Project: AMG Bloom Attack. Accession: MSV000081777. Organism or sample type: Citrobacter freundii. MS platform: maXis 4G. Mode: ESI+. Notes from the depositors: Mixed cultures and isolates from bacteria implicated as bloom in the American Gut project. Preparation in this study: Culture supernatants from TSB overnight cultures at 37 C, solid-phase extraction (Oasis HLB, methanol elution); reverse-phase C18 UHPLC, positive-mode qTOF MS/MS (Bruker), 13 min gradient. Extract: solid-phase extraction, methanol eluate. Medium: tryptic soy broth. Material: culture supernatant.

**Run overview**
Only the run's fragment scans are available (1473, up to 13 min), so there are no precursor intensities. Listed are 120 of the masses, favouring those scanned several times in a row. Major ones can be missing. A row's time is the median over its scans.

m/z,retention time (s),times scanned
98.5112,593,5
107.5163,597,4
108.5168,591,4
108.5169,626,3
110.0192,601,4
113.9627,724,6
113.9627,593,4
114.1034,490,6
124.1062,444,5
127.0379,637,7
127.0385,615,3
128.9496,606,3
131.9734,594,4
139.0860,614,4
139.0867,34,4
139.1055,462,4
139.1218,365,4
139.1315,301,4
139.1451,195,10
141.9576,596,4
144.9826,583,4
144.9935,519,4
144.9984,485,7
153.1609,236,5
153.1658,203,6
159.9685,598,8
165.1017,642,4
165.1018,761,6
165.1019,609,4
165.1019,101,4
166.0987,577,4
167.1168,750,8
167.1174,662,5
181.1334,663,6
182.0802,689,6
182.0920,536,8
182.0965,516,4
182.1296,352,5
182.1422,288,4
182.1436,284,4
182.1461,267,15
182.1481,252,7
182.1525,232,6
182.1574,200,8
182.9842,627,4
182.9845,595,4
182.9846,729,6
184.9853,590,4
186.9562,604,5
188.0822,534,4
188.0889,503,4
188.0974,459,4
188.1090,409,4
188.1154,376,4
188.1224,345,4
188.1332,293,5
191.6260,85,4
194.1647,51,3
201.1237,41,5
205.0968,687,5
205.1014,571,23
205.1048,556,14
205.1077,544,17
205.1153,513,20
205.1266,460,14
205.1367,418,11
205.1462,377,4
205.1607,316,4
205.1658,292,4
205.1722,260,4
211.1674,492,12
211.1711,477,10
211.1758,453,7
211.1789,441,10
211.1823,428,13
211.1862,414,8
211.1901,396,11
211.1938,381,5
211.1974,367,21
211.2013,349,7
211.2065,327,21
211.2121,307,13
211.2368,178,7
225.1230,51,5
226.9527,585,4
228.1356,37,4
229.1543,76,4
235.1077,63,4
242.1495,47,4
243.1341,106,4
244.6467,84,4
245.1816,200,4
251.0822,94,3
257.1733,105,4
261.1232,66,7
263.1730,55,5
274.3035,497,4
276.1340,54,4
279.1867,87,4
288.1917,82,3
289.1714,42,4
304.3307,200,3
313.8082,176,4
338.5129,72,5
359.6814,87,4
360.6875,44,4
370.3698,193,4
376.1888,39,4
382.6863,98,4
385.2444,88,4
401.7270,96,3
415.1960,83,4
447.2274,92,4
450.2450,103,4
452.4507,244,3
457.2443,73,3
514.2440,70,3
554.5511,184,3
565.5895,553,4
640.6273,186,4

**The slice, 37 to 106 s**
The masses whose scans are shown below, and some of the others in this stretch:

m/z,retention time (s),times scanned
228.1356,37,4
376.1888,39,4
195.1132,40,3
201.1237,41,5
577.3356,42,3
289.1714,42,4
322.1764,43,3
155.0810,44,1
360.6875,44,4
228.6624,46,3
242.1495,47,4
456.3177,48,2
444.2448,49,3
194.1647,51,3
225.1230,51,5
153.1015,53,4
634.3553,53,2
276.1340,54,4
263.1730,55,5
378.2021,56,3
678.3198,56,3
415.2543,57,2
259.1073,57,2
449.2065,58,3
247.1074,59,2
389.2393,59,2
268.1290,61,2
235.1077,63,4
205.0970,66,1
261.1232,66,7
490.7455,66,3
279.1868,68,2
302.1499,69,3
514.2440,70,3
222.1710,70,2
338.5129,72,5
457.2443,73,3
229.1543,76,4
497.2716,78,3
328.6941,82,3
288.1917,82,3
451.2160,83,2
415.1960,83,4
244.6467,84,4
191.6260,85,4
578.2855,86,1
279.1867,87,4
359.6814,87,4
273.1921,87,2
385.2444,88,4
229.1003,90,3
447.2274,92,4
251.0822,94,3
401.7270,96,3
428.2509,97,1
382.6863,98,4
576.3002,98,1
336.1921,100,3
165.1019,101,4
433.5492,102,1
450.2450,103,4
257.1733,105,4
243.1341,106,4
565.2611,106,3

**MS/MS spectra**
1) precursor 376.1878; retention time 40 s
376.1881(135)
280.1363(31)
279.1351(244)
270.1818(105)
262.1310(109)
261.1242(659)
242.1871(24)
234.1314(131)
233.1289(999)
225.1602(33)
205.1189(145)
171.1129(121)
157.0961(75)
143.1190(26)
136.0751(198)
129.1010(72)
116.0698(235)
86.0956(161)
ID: Likely Pro-Tyr-Pro, O=C(NC(Cc1ccc(O)cc1)C(=O)N1CCCC1C(=O)O)C1CCCN1 or a close isomer (C19H25N3O5, [M+H]+). Estimated probability 0.72.
Assigned peaks: 86.0956 C5H12N+; 116.0698 C5H10NO2+; 129.1010 C6H13N2O+; 136.0751 C8H10NO+; 157.0961 C7H13N2O2+; 171.1129 C8H15N2O2+; 205.1189 C8H17N2O4+; 233.1289 C13H17N2O2+; 261.1242 C14H17N2O3+; 279.1351 C14H19N2O4+; 376.1881 C19H26N3O5+ (precursor)

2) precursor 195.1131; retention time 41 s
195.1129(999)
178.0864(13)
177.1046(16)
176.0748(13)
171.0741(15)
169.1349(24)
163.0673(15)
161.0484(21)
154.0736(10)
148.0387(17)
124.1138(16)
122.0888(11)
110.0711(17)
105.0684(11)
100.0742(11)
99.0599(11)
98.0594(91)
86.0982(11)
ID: Best ion formula, uncertain: C10H15N2O2+.

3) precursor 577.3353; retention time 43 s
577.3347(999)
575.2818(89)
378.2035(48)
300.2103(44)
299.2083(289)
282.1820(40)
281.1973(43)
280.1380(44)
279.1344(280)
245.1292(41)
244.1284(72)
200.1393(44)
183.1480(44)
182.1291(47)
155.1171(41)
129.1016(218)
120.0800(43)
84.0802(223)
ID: C28H45N6O7+; most likely C28H44N6O7 as [M+H]+. No structure assigned. Estimated probability 0.80.
Assigned peaks: 84.0802 C5H10N+; 120.0800 C8H10N+; 129.1016 C6H13N2O+; 155.1171 C8H15N2O+; 182.1291 C9H16N3O+; 183.1480 C10H19N2O+; 200.1393 C9H18N3O2+; 244.1284 C10H18N3O4+; 245.1292 C14H17N2O2+; 378.2035 C19H28N3O5+; 577.3347 C28H45N6O7+ (precursor)

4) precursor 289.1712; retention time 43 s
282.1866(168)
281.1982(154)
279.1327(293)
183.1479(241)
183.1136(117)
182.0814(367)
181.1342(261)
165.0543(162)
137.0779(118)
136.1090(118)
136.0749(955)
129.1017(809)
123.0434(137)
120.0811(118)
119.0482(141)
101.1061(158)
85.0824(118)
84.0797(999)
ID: Small ions: 120.0811 C8H10N+, 101.1061 C5H13N2+, 84.0797 C5H10N+. Formula: undetermined. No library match.

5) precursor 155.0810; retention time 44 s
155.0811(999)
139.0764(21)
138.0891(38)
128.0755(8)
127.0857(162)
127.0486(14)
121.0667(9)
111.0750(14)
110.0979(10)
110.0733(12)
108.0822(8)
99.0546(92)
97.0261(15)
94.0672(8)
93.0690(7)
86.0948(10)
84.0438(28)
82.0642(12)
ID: C7H11N2O2+; most likely C7H10N2O2 as [M+H]+. No structure assigned. Estimated probability 0.83.
Assigned peaks: 82.0642 C5H8N+; 84.0438 C4H6NO+; 99.0546 C4H7N2O+; 127.0486 C5H7N2O2+; 127.0857 C6H11N2O+; 155.0811 C7H11N2O2+ (precursor)

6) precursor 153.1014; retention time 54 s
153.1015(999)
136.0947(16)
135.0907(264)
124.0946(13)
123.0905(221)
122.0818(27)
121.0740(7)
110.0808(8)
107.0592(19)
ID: C8H13N2O+; most likely C8H12N2O as [M+H]+. No structure assigned. Estimated probability 0.97.
Assigned peaks: 107.0592 C6H7N2+; 123.0905 C7H11N2+; 135.0907 C8H11N2+; 153.1015 C8H13N2O+ (precursor)

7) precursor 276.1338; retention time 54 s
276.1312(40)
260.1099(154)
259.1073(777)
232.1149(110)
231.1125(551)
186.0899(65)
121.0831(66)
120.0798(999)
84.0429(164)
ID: Ion formula C14H18N3O3+; adduct and structure open. Estimated probability 1.00.
Assigned peaks: 84.0429 C4H6NO+; 120.0798 C8H10N+; 186.0899 C12H12NO+; 231.1125 C13H15N2O2+; 259.1073 C14H15N2O3+; 276.1312 C14H18N3O3+ (precursor)

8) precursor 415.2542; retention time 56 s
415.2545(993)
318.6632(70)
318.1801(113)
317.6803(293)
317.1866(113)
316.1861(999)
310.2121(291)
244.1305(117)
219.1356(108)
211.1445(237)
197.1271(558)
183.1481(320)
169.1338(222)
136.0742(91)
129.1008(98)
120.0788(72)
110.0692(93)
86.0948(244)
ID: C19H35N4O6+; most likely C19H34N4O6 as [M+H]+. No structure assigned. Estimated probability 0.94.
Assigned peaks: 86.0948 C5H12N+; 129.1008 C6H13N2O+; 169.1338 C9H17N2O+; 183.1481 C10H19N2O+; 197.1271 C10H17N2O2+; 211.1445 C11H19N2O2+; 310.2121 C16H28N3O3+; 316.1861 C14H26N3O5+; 318.1801 C17H24N3O3+; 415.2545 C19H35N4O6+ (precursor)

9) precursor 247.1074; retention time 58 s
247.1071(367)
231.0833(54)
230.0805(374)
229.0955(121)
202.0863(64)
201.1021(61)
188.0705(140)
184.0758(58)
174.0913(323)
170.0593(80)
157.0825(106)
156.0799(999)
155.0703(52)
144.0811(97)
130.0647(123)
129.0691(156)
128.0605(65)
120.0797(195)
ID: Ion formula C13H15N2O3+; adduct and structure open. Estimated probability 1.00.
Assigned peaks: 120.0797 C8H10N+; 129.0691 C10H9+; 130.0647 C9H8N+; 144.0811 C10H10N+; 155.0703 C8H11O3+; 156.0799 C11H10N+; 170.0593 C11H8NO+; 174.0913 C11H12NO+; 184.0758 C12H10NO+; 188.0705 C11H10NO2+; 201.1021 C12H13N2O+; 202.0863 C12H12NO2+; 229.0955 C13H13N2O2+; 230.0805 C13H12NO3+; 247.1071 C13H15N2O3+ (precursor)

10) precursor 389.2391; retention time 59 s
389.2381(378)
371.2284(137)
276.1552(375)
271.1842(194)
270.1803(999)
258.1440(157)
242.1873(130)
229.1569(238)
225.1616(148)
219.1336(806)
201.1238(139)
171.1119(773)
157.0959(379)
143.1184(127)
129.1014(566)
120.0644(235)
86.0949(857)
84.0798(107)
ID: C17H33N4O6+; most likely C17H32N4O6 as [M+H]+. No structure assigned. Estimated probability 0.99. Class: Polypeptides.
Assigned peaks: 84.0798 C5H10N+; 86.0949 C5H12N+; 120.0644 C4H10NO3+; 129.1014 C6H13N2O+; 143.1184 C7H15N2O+; 157.0959 C7H13N2O2+; 171.1119 C8H15N2O2+; 201.1238 C9H17N2O3+; 219.1336 C9H19N2O4+; 225.1616 C12H21N2O2+; 258.1440 C11H20N3O4+; 270.1803 C13H24N3O3+; 276.1552 C11H22N3O5+; 371.2284 C17H31N4O5+; 389.2381 C17H33N4O6+ (precursor)

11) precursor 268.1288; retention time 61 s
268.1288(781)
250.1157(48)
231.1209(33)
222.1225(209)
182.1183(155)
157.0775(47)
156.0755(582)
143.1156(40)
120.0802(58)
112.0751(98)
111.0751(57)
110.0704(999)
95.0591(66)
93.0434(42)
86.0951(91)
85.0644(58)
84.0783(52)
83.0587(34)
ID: Level 3: related to the [M+H]+ ion of a known compound, CCCCC(=O)NC(Cc1c[nH]cn1)C(=O)O, with +CO (+27.9949 Da). (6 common, 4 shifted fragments) So [M+H]+ of C12H17N3O4. The scaffold is a hypothesis.
Assigned peaks: 83.0587 C4H7N2+; 85.0644 C5H9O+; 86.0951 C5H12N+; 93.0434 C5H5N2+; 95.0591 C5H7N2+; 110.0704 C5H8N3+; 120.0802 C8H10N+; 156.0755 C6H10N3O2+; 222.1225 C11H16N3O2+; 250.1157 C12H16N3O3+; 268.1288 C12H18N3O4+ (precursor)

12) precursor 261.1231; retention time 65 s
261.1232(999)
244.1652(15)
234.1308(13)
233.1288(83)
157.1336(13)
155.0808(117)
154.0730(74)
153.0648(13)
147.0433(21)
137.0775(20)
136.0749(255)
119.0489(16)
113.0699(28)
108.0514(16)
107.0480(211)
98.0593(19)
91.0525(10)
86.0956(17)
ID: [M+H]+ of C14H16N2O3. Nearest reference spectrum cyclo(tyrosyl-prolyl), O=C1C(Cc2ccc(O)cc2)N=C(O)C2CCCN12; the fit is partial, so an isomer is as likely.
Assigned peaks: 91.0525 C7H7+; 98.0593 C5H8NO+; 107.0480 C7H7O+; 113.0699 C5H9N2O+; 119.0489 C8H7O+; 136.0749 C8H10NO+; 147.0433 C9H7O2+; 153.0648 C7H9N2O2+; 155.0808 C7H11N2O2+; 233.1288 C13H17N2O2+; 261.1232 C14H17N2O3+ (precursor)

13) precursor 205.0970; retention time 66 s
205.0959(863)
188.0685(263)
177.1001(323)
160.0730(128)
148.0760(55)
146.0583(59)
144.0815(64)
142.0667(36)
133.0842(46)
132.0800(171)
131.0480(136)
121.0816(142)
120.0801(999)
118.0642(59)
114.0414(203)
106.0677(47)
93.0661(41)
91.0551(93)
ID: Ion formula C11H13N2O2+; adduct and structure open. Estimated probability 1.00.
Assigned peaks: 91.0551 C7H7+; 118.0642 C8H8N+; 120.0801 C8H10N+; 131.0480 C9H7O+; 132.0800 C9H10N+; 144.0815 C10H10N+; 146.0583 C9H8NO+; 148.0760 C9H10NO+; 177.1001 C10H13N2O+; 188.0685 C11H10NO2+; 205.0959 C11H13N2O2+ (precursor)

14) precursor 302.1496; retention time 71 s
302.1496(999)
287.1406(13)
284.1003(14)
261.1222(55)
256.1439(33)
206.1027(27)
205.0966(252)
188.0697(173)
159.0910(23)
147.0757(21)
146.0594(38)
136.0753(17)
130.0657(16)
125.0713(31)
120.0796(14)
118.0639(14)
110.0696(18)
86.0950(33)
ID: C16H20N3O3+; most likely C16H19N3O3 as [M+H]+. No structure assigned. Estimated probability 0.91.
Assigned peaks: 86.0950 C5H12N+; 110.0696 C5H8N3+; 118.0639 C8H8N+; 120.0796 C8H10N+; 125.0713 C6H9N2O+; 130.0657 C9H8N+; 136.0753 C8H10NO+; 146.0594 C9H8NO+; 147.0757 C5H11N2O3+; 159.0910 C10H11N2+; 188.0697 C11H10NO2+; 205.0966 C11H13N2O2+; 256.1439 C15H18N3O+; 261.1222 C14H17N2O3+; 302.1496 C16H20N3O3+ (precursor)
Candidates for C16H19N3O3 [M+H]+, with the chance of each: 0.41 prolyltryptophan, O=C(O)C(Cc1c[nH]c2ccccc12)NC(=O)C1CCCN1; 0.59 none of these

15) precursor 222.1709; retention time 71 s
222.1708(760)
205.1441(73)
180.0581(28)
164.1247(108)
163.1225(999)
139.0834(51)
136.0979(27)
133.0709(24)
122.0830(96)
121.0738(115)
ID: C11H20N5+; most likely C11H19N5 as [M+H]+. No structure assigned. Estimated probability 0.98.
Assigned peaks: 163.1225 C10H15N2+; 205.1441 C11H17N4+; 222.1708 C11H20N5+ (precursor)

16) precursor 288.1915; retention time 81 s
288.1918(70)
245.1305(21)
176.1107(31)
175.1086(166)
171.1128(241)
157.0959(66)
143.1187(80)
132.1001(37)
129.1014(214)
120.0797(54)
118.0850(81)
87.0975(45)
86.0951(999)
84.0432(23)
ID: C13H26N3O4+; most likely C13H25N3O4 as [M+H]+. No structure assigned. Estimated probability 0.99.
Assigned peaks: 86.0951 C5H12N+; 118.0850 C5H12NO2+; 120.0797 C8H10N+; 129.1014 C6H13N2O+; 143.1187 C7H15N2O+; 157.0959 C7H13N2O2+; 171.1128 C8H15N2O2+; 175.1086 C7H15N2O3+; 288.1918 C13H26N3O4+ (precursor)
Candidates for C13H25N3O4 [M+H]+, with the chance of each: 0.10 Gly-Val-Leu, CC(C)CC(NC(=O)C(NC(=O)CN)C(C)C)C(=O)O; 0.08 Gly-Leu-Val, CC(C)CC(NC(=O)CN)C(=O)NC(C(=O)O)C(C)C; 0.07 Leu-Gly-Val, CC(C)CC(N)C(=O)NCC(=O)NC(C(=O)O)C(C)C; 0.06 Gly-Ile-Val, CCC(C)C(NC(=O)CN)C(=O)NC(C(=O)O)C(C)C; 0.05 Gly-Val-Ile, CCC(C)C(NC(=O)C(NC(=O)CN)C(C)C)C(=O)O; 0.64 none of these

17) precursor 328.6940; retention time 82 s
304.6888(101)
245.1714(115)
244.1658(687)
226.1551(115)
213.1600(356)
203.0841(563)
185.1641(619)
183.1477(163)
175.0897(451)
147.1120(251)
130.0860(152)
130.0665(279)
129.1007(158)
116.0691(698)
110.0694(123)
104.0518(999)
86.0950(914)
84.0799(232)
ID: Small ions: 116.0691 C5H10NO2+, 86.0950 C5H12N+, 84.0799 C5H10N+. Formula: undetermined. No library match.

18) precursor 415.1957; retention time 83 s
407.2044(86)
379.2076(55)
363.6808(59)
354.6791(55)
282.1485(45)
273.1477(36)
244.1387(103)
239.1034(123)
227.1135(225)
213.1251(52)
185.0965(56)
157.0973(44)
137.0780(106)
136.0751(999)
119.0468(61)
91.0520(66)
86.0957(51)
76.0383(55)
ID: Small ions: 86.0957 C5H12N+, 76.0383 C2H6NO2+. Formula: undetermined. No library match.

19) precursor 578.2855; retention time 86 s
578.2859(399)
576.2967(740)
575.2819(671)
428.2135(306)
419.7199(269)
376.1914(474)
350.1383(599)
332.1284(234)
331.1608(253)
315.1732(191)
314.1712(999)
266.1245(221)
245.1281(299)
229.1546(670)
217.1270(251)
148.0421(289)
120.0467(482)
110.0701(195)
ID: C24H44N5O9S+; most likely C24H43N5O9S as [M+H]+. No structure assigned. Estimated probability 0.83.
Assigned peaks: 110.0701 C5H8N3+; 120.0467 C4H10NOS+; 148.0421 C5H10NO2S+; 229.1546 C11H21N2O3+; 245.1281 C14H17N2O2+; 332.1284 C13H22N3O5S+; 350.1383 C13H24N3O6S+; 578.2859 C24H44N5O9S+ (precursor)
Candidates for C24H43N5O9S [M+H]+, with the chance of each: 0.07 CC(C)CC(NC(=O)C1CCCN1C(=O)C(CCS(C)=O)NC(=O)C(NC(=O)C(N)C(C)O)C(C)O)C(=O)O (in silico); 0.03 CCC(C)C(NC(=O)C1CCCN1C(=O)C(CCS(C)=O)NC(=O)C(NC(=O)C(N)C(C)O)C(C)O)C(=O)O (in silico); 0.90 none of these

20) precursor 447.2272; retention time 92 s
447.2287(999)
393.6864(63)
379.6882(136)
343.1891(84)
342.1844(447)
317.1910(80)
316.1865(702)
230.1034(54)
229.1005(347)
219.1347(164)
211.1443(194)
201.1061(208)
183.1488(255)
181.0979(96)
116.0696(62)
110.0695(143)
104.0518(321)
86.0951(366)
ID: C19H35N4O6S+; most likely C19H34N4O6S as [M+H]+. No structure assigned. Estimated probability 0.99.
Assigned peaks: 86.0951 C5H12N+; 104.0518 C4H10NS+; 110.0695 C5H8N3+; 116.0696 C5H10NO2+; 181.0979 C9H13N2O2+; 183.1488 C10H19N2O+; 201.1061 C9H17N2OS+; 211.1443 C11H19N2O2+; 219.1347 C9H19N2O4+; 342.1844 C16H28N3O3S+; 447.2287 C19H35N4O6S+ (precursor)
Candidates for C19H34N4O6S [M+H]+, with the chance of each: 0.08 CSCCC(N)C(=O)N1CCCC1C(=O)NC(CC(C)C)C(=O)NC(CO)C(=O)O (in silico); 0.07 CCC(C)C(NC(=O)C1CCCN1C(=O)C(N)CCSC)C(=O)NC(CO)C(=O)O (in silico); 0.85 none of these

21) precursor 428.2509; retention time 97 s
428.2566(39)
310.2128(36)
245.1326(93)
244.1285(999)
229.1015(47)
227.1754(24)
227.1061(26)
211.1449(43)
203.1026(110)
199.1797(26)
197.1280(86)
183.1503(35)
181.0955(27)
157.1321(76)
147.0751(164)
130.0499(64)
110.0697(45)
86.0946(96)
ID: C19H34N5O6+; most likely C19H33N5O6 as [M+H]+. No structure assigned. Estimated probability 0.95.
Assigned peaks: 86.0946 C5H12N+; 110.0697 C5H8N3+; 130.0499 C5H8NO3+; 147.0751 C5H11N2O3+; 157.1321 C8H17N2O+; 197.1280 C10H17N2O2+; 203.1026 C8H15N2O4+; 211.1449 C11H19N2O2+; 244.1285 C10H18N3O4+
Candidates for C19H33N5O6 [M+H]+, with the chance of each: 0.14 CCC(C)C(NC(=O)C(C)N)C(=O)N1CCCC1C(=O)NC(CCC(N)=O)C(=O)O (in silico); 0.09 CC(C)CC(NC(=O)C(C)N)C(=O)N1CCCC1C(=O)NC(CCC(N)=O)C(=O)O (in silico); 0.77 none of these

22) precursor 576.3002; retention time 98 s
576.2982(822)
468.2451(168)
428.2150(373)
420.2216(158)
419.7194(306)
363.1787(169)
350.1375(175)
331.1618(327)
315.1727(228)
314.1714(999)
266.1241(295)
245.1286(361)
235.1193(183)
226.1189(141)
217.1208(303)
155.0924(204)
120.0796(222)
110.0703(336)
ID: Formula: undetermined. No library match.

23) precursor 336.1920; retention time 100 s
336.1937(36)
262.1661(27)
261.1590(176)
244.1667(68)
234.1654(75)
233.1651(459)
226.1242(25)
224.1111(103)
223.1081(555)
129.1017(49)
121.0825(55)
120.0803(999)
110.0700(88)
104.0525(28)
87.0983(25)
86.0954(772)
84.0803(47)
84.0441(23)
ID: [M+H]+ of C17H25N3O4; a weak lead is Leu-Phe-Gly, CC(C)CC(N)C(=O)NC(Cc1ccccc1)C(=O)NCC(=O)O or something close to it. Estimated probability 0.52.
Assigned peaks: 84.0803 C5H10N+; 86.0954 C5H12N+; 110.0700 C5H8N3+; 120.0803 C8H10N+; 129.1017 C6H13N2O+; 223.1081 C11H15N2O3+; 233.1651 C14H21N2O+; 261.1590 C15H21N2O2+; 336.1937 C17H26N3O4+ (precursor)
Candidates for C17H25N3O4 [M+H]+, with the chance of each: 0.38 Leu-Phe-Gly, CC(C)CC(N)C(=O)NC(Cc1ccccc1)C(=O)NCC(=O)O; 0.07 Ile-Phe-Gly, CCC(C)C(N)C(=O)NC(Cc1ccccc1)C(=O)NCC(=O)O; 0.55 none of these

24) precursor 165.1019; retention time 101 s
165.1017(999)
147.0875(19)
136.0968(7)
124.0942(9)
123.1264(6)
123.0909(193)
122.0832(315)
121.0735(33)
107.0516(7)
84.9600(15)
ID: C9H13N2O+; most likely C9H12N2O as [M+H]+. No structure assigned. Estimated probability 1.00.
Assigned peaks: 123.0909 C7H11N2+; 165.1017 C9H13N2O+ (precursor)

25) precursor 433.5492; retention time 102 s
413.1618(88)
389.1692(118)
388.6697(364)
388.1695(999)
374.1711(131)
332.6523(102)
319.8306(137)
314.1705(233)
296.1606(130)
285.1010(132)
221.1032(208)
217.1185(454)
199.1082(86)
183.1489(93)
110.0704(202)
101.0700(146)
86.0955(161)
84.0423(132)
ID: Small ions: 101.0700 C4H9N2O+, 86.0955 C5H12N+. Formula: undetermined. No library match.

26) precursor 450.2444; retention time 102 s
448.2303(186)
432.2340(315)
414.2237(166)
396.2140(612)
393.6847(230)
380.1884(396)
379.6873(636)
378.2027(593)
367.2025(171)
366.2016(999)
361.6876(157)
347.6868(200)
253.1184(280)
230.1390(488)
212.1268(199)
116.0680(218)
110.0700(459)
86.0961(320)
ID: Best ion formula, uncertain: C19H36N3O9+. Estimated probability 0.60.
Assigned peaks: 86.0961 C5H12N+; 110.0700 C5H8N3+; 212.1268 C11H18NO3+; 230.1390 C11H20NO4+; 366.2016 C18H28N3O5+; 378.2027 C19H28N3O5+; 380.1884 C16H30NO9+; 396.2140 C19H30N3O6+; 414.2237 C19H32N3O7+; 432.2340 C19H34N3O8+
Candidates for C19H35N3O9 [M+H]+, with the chance of each: 0.06 CC(C)CC(NCC(=O)C(O)C(O)C(O)CO)C(=O)NCC(=O)NC(C(=O)O)C(C)C (in silico); 0.04 CCC(C)C(NCC(=O)C(O)C(O)C(O)CO)C(=O)NCC(=O)NC(C(=O)O)C(C)C (in silico); 0.90 none of these

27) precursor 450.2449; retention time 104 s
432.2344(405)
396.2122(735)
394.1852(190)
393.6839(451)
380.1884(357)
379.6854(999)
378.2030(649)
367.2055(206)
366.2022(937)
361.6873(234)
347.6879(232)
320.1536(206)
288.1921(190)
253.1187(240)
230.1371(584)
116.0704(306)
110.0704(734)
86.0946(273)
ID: Best ion formula, uncertain: C19H36N3O9+. Estimated probability 0.60.
Assigned peaks: 86.0946 C5H12N+; 110.0704 C5H8N3+; 116.0704 C5H10NO2+; 230.1371 C11H20NO4+; 288.1921 C13H26N3O4+; 366.2022 C18H28N3O5+; 378.2030 C19H28N3O5+; 380.1884 C16H30NO9+; 394.1852 C15H28N3O9+; 396.2122 C19H30N3O6+; 432.2344 C19H34N3O8+
Candidates for C19H35N3O9 [M+H]+, with the chance of each: 0.06 CC(C)CC(NCC(=O)C(O)C(O)C(O)CO)C(=O)NCC(=O)NC(C(=O)O)C(C)C (in silico); 0.04 CCC(C)C(NCC(=O)C(O)C(O)C(O)CO)C(=O)NCC(=O)NC(C(=O)O)C(C)C (in silico); 0.90 none of these

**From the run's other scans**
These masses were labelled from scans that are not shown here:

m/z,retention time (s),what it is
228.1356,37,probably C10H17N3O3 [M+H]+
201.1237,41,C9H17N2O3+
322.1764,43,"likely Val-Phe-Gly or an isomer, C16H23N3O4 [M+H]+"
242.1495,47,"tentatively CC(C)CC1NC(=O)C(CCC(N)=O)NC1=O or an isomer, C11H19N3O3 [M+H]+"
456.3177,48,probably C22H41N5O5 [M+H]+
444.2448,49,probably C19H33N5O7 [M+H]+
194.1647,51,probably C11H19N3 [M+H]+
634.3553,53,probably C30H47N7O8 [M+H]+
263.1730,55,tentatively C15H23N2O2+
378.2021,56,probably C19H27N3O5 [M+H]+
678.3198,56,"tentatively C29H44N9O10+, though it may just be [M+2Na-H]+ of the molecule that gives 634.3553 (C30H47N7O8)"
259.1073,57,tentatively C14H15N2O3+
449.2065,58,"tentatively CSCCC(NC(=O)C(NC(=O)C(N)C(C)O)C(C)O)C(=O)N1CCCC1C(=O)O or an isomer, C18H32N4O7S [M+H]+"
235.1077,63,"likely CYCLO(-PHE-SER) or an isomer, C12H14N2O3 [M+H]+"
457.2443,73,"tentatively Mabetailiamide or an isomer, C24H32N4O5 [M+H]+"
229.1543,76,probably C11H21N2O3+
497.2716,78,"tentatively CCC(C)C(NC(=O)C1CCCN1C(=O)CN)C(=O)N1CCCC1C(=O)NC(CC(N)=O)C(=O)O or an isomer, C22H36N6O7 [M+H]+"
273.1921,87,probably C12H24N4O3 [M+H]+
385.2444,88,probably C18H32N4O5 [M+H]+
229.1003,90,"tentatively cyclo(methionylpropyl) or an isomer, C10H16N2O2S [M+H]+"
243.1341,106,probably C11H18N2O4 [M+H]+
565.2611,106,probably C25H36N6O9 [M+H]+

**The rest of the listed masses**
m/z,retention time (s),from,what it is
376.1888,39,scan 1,"likely Pro-Tyr-Pro or an isomer, C19H25N3O5 [M+H]+"
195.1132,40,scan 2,tentatively C10H15N2O2+
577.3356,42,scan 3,probably C28H44N6O7 [M+H]+
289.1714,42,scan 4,unlabelled
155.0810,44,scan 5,probably C7H10N2O2 [M+H]+
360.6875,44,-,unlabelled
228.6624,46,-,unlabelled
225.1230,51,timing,probably [M+H-NH3]+ of the molecule that gives 242.1495 (tentatively CC(C)CC1NC(=O)C(CCC(N)=O)NC1=O or an isomer)
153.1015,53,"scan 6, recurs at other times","probably C8H12N2O [M+H]+ (perhaps background, or a peak's tail)"
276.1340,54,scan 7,C14H18N3O3+
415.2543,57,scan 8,probably C19H34N4O6 [M+H]+
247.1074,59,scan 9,C13H15N2O3+
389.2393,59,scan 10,probably C17H32N4O6 [M+H]+
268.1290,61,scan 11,probably C12H17N3O4 [M+H]+
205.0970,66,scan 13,C11H13N2O2+
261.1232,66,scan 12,"tentatively cyclo(tyrosyl-prolyl) or an isomer, C14H16N2O3 [M+H]+"
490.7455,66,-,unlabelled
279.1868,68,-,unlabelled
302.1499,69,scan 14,probably C16H19N3O3 [M+H]+
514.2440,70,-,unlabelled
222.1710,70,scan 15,probably C11H19N5 [M+H]+
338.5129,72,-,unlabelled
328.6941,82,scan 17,unlabelled
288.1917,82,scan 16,probably C13H25N3O4 [M+H]+
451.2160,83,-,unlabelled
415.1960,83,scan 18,unlabelled
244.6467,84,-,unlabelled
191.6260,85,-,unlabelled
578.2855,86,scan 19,probably C24H43N5O9S [M+H]+
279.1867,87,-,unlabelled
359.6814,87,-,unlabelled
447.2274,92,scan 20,probably C19H34N4O6S [M+H]+
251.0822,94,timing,probably [M+Na]+ of the molecule that gives 229.1003 (tentatively cyclo(methionylpropyl) or an isomer)
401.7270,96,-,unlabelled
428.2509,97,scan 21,probably C19H33N5O6 [M+H]+
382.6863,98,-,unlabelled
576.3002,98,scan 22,unlabelled
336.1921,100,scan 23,"tentatively Leu-Phe-Gly or an isomer, C17H25N3O4 [M+H]+"
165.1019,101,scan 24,probably C9H12N2O [M+H]+
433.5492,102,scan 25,unlabelled
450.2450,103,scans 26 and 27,tentatively C19H36N3O9+
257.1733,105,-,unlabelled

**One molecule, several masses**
- At 47 s, 2 masses probably come from one molecule, tentatively CC(C)CC1NC(=O)C(CCC(N)=O)NC1=O or an isomer (C11H19N3O3): 242.1495 [M+H]+ and 225.1230 [M+H-NH3]+.
- At 90 s, 2 masses probably come from one molecule, tentatively cyclo(methionylpropyl) or an isomer (C10H16N2O2S): 229.1003 [M+H]+ and 251.0822 [M+Na]+.